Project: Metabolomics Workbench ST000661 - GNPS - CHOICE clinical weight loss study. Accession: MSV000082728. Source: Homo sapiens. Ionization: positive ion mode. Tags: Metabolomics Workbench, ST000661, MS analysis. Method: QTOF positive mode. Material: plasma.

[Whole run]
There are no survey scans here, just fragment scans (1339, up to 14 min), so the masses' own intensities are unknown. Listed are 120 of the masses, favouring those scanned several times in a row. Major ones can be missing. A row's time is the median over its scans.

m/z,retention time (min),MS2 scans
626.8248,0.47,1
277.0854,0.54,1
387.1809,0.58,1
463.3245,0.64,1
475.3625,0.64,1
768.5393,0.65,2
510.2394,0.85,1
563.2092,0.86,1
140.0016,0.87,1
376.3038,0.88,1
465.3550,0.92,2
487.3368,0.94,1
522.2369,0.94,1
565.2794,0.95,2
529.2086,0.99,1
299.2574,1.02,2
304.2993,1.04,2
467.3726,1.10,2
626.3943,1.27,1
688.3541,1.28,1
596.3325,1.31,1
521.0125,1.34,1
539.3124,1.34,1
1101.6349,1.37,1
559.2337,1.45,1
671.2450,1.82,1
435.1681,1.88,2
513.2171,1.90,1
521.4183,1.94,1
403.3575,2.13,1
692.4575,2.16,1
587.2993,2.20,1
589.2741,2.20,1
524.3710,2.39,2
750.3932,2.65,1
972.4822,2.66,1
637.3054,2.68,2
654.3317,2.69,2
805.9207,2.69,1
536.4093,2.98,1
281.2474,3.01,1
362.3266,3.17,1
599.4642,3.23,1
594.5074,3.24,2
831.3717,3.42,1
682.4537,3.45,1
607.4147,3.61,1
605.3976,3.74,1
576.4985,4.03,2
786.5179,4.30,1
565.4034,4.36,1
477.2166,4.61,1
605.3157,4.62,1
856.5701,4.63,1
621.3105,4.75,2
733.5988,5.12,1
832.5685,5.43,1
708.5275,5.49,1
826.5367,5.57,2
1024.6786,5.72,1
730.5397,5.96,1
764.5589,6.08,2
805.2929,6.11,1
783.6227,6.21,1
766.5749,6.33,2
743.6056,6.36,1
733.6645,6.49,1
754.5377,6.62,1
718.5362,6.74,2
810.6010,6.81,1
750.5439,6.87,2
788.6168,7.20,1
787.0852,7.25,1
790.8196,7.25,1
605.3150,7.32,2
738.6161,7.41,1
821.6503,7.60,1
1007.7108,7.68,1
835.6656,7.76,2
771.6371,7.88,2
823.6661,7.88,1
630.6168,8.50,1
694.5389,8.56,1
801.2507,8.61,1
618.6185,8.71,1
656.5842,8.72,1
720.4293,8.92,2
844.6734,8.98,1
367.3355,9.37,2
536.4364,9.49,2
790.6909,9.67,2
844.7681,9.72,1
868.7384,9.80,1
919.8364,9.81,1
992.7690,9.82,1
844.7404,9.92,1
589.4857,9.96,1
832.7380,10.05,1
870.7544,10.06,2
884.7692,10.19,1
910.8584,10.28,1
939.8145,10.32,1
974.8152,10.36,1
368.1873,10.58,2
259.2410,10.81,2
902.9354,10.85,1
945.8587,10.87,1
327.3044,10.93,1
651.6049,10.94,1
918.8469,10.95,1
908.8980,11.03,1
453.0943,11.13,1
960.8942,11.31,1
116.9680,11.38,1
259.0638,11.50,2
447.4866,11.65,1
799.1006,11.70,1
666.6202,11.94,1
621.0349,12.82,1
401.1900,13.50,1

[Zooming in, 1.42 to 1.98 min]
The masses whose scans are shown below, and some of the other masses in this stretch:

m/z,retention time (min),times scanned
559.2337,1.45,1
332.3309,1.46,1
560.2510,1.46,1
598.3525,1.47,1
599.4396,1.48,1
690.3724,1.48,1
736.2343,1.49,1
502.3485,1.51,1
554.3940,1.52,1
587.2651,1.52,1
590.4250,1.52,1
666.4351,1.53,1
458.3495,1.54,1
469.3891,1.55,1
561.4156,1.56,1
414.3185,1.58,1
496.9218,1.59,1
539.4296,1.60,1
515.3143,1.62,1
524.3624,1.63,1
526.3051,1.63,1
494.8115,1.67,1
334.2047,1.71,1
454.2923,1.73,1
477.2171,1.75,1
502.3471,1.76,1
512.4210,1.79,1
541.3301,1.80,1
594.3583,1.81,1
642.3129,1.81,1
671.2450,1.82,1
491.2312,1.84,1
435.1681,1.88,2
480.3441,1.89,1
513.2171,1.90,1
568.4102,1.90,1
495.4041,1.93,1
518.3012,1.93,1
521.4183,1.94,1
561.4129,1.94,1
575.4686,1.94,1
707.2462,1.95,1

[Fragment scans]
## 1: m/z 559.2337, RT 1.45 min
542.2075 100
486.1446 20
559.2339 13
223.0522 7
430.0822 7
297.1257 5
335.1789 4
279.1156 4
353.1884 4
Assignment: Mass differences fit NH3 to 542.2075. Candidate ion formulas, none certain: C34H31N4O4+, score 0.55. Assuming C34H31N4O4+: fragment formulas: 542.2075 C34H28N3O4+, 486.1446 C30H20N3O4+, 335.1789 C26H23+, 279.1156 C22H15+.

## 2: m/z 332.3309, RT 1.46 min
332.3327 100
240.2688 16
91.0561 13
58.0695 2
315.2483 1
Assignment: Tentatively dodecyl-[(4-ethylphenyl)methyl]-dimethylazanium, CCCCCCCCCCCC[N+](C)(C)Cc1ccc(CC)cc1 or a related isomer (C23H42N, [M]+). A better scan would help confirm this. Confidence 0.67.
Peaks: 240.2688 C16H34N+ (loss of C7H8); 332.3327 C23H42N+ (precursor)

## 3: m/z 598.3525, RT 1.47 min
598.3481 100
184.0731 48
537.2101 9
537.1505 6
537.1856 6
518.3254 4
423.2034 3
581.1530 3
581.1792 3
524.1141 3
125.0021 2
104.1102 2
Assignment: Tentative composition C31H53NO8P+. A better scan would help confirm this. Confidence 0.76.
Peaks: 184.0731 C5H15NO4P+; 518.3254 C26H49NO7P+ (loss of C5H4O); 598.3481 C31H53NO8P+ (precursor)

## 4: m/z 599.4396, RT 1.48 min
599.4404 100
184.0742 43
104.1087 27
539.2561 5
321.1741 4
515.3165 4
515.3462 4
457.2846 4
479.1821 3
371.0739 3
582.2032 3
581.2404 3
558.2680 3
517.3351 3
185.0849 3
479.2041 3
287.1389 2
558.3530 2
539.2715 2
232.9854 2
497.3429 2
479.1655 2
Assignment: Tentative composition C29H64N2O8P+. Confidence 0.65.
Candidates for C29H60NO8P [M+NH4]+, with the chance of each: CCCCCCCCCCCCCCCCOCC(COP(=O)([O-])OCC[N+](C)(C)C)OCCCCC(=O)O 29%; something else 71%
Peaks: 184.0742 C5H15NO4P+; 515.3462 C23H52N2O8P+ (loss of C6H12); 599.4404 C29H64N2O8P+ (precursor)

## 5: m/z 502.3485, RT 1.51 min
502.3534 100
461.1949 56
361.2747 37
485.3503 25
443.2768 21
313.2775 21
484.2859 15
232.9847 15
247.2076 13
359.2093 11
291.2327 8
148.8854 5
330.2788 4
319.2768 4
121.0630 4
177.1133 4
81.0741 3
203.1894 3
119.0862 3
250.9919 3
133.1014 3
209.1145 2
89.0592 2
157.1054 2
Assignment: Mass differences fit C3H9N to 443.2768. Small ions: 133.1014 C10H13+, 119.0862 C9H11+.

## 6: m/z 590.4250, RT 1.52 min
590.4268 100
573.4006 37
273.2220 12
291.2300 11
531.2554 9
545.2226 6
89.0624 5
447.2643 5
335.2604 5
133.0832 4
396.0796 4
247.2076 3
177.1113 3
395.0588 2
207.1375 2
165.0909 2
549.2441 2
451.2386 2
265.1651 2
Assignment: Ion C31H60NO9+, likely [M+NH4]+ of C31H56O9; structure open. A better scan would help confirm this. Confidence 0.73.
Candidates for C31H56O9 [M+NH4]+, with the chance of each: CCCCCCC(C)(C)c1ccc(OCCOCCOCCOCCOCCOCCOCCOCCO)cc1 13%; CCCCCCCCCc1ccc(OCCOCCOCCOCCOCCOCCOCCOCCO)cc1 13%; something else 74%
Peaks: 165.0909 C10H13O2+; 207.1375 C13H19O2+; 265.1651 C12H25O6+; 273.2220 C19H29O+; 573.4006 C31H57O9+ (loss of NH3); 590.4268 C31H60NO9+ (precursor)

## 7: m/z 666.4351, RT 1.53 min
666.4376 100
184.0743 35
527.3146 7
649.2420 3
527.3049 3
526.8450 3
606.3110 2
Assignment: Ion C33H65NO10P+, likely [M+H]+ of C33H64NO10P; structure open. Confidence 0.70. Likely class: Glycerophospholipids.
Peaks: 184.0743 C5H15NO4P+; 666.4376 C33H65NO10P+ (precursor)

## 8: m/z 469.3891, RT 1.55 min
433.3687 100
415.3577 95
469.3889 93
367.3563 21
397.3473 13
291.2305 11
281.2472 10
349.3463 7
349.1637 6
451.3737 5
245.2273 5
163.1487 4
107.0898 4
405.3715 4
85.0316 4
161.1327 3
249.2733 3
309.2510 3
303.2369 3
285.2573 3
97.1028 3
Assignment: Ion C28H53O5+, likely [M+H]+ of C28H52O5; structure open. Confidence 0.85.
Peaks: 163.1487 C12H19+; 245.2273 C18H29+; 281.2472 C18H33O2+ (loss of C10H20O3); 349.3463 C24H45O+ (loss of C4H8O4); 367.3563 C24H47O2+ (loss of C4H6O3); 397.3473 C28H45O+; 415.3577 C28H47O2+ (loss of 3 H2O); 433.3687 C28H49O3+ (loss of 2 H2O); 469.3889 C28H53O5+ (precursor)

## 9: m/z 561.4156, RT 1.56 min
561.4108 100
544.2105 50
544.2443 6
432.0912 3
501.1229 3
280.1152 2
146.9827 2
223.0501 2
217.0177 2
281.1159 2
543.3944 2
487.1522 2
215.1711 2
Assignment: Tentative composition C32H58NaO6+. Another ion of the same compound would help confirm this.

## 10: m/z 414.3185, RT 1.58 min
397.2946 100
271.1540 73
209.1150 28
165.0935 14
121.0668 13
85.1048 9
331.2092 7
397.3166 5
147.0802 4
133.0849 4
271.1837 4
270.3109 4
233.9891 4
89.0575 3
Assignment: Ion C23H44NO5+, likely [M+NH4]+ of C23H40O5; structure open. A better scan would help confirm this. Confidence 0.75.
Candidates for C23H40O5 [M+NH4]+, with the chance of each: CCCCCCC(C)(C)c1ccc(OCCOCCOCCOCCO)cc1 31%; nonoxynol 4, CCCCCCCCCc1ccc(OCCOCCOCCOCCO)cc1 10%; something else 59%
Peaks: 147.0802 C10H11O+; 271.1540 C14H23O5+ (loss of C9H21N); 397.2946 C23H41O5+ (loss of NH3)

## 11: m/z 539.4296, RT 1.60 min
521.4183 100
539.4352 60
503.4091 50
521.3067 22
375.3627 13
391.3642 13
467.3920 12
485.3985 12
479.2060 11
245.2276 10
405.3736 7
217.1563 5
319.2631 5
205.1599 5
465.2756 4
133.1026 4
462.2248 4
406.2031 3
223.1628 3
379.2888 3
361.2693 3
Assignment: Mass differences fit H2O to 521.4183, 2 H2O to 503.4091, 3 H2O to 485.3985. Candidate ion formulas, none certain: C32H59O6+, score 0.97. The first would be C32H58O6 as [M+H]+. Assuming C32H59O6+: peaks explained: 521.4183 C32H57O5+, 503.4091 C32H55O4+, 485.3985 C32H53O3+, 405.3736 C27H49O2+, 375.3627 C26H47O+, 319.2631 C21H35O2+, 245.2276 C18H29+, 205.1599 C14H21O+.

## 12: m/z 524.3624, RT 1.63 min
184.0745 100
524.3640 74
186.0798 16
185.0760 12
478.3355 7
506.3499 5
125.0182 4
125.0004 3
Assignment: Composition C26H53NO7P+; not identified further. What was isolated is the M+2 isotope of that ion.

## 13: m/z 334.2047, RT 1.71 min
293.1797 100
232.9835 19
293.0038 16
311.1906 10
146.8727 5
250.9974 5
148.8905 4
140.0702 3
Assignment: Candidate ion formulas, none certain: C16H32NO4S+, score 0.31.

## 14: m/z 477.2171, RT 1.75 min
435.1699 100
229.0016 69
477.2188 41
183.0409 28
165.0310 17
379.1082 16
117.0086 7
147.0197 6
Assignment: Tentative composition C22H39O7P2+. Confidence 0.74. Likely class: Benzene and substituted derivatives.
Peaks: 165.0310 C5H10O4P+; 229.0016 C5H11O6P2+; 379.1082 C15H25O7P2+ (loss of C7H14); 435.1699 C19H33O7P2+ (loss of C3H6); 477.2188 C22H39O7P2+ (precursor)

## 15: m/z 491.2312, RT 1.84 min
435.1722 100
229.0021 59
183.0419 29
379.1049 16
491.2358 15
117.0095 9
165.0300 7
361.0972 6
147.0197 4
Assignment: Tentative composition C23H41O7P2+. Confidence 0.59. Likely class: Benzene and substituted derivatives.
Peaks: 229.0021 C5H11O6P2+; 361.0972 C15H23O6P2+ (loss of C8H18O); 435.1722 C19H33O7P2+ (loss of C4H8); 491.2358 C23H41O7P2+ (precursor)

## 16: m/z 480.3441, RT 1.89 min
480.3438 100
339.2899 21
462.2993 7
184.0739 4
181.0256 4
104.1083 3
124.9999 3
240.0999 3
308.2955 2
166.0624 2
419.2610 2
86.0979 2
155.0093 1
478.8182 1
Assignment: Tentatively the lipid LPE O-19:1 (C24H50NO6P, [M+H]+). Confidence 0.55.
Peaks: 124.9999 C2H6O4P+; 166.0624 C5H13NO3P+; 181.0256 C5H10O5P+; 184.0739 C5H15NO4P+; 240.0999 C8H19NO5P+; 308.2955 C20H38NO+; 339.2899 C21H39O3+; 480.3438 C24H51NO6P+ (precursor)

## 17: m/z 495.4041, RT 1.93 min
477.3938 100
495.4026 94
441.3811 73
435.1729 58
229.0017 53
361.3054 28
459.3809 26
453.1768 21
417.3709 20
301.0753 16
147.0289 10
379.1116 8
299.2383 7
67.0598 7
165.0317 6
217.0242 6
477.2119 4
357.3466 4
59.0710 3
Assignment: Tentative composition C30H55O5+.

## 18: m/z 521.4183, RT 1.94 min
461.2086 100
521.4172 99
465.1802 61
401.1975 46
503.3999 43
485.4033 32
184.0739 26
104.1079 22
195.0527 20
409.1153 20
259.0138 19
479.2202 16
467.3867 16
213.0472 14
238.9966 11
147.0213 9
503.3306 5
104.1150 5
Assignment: Mass differences fit 3 H2O to 467.3867. Small ions: 104.1079 C5H14NO+.

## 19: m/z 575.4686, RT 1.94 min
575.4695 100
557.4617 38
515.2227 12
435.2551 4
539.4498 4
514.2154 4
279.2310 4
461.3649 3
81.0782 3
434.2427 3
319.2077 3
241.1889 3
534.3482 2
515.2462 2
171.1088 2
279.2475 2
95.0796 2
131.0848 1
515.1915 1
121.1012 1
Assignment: Tentative composition C36H63O5+. A better scan would help confirm this.

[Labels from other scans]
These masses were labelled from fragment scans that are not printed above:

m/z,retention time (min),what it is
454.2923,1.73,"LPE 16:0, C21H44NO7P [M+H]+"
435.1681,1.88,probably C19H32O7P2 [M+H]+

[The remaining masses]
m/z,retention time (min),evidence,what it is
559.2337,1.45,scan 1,not assigned
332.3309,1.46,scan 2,"tentatively dodecyl-[(4-ethylphenyl)methyl]-dimethylazanium or an isomer, C23H42N [M]+, usually a lab contaminant"
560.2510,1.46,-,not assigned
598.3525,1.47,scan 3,tentatively C31H53NO8P+
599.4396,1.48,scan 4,tentatively C29H64N2O8P+
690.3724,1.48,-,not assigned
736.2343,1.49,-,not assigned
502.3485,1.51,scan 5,not assigned
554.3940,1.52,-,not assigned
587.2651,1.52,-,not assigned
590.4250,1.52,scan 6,probably C31H56O9 [M+NH4]+
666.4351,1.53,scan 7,probably C33H64NO10P [M+H]+
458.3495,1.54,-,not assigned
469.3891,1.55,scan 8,probably C28H52O5 [M+H]+
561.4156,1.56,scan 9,tentatively C32H58NaO6+
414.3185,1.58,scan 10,probably C23H40O5 [M+NH4]+
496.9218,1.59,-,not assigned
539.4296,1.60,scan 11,not assigned
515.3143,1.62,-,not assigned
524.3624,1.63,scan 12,perhaps an isotope peak of C26H53NO7P+
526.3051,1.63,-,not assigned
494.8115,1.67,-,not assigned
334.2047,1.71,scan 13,not assigned
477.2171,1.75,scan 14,tentatively C22H39O7P2+
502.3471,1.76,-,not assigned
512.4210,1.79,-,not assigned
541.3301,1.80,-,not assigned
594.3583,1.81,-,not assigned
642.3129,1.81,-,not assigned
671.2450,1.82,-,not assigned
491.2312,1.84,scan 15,tentatively C23H41O7P2+
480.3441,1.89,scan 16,"tentatively LPE O-19:1, C24H50NO6P [M+H]+"
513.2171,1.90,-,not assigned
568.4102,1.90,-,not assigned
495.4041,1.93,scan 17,tentatively C30H55O5+
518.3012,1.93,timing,probably [M+K]+ of the molecule that gives 480.3441 (tentatively LPE O-19:1)
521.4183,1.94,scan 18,not assigned
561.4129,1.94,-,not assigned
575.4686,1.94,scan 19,tentatively C36H63O5+
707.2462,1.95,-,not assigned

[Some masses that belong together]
- At 1.89 min, 2 masses probably come from one molecule, tentatively LPE O-19:1 (C24H50NO6P): 480.3441 [M+H]+ and 518.3012 [M+K]+.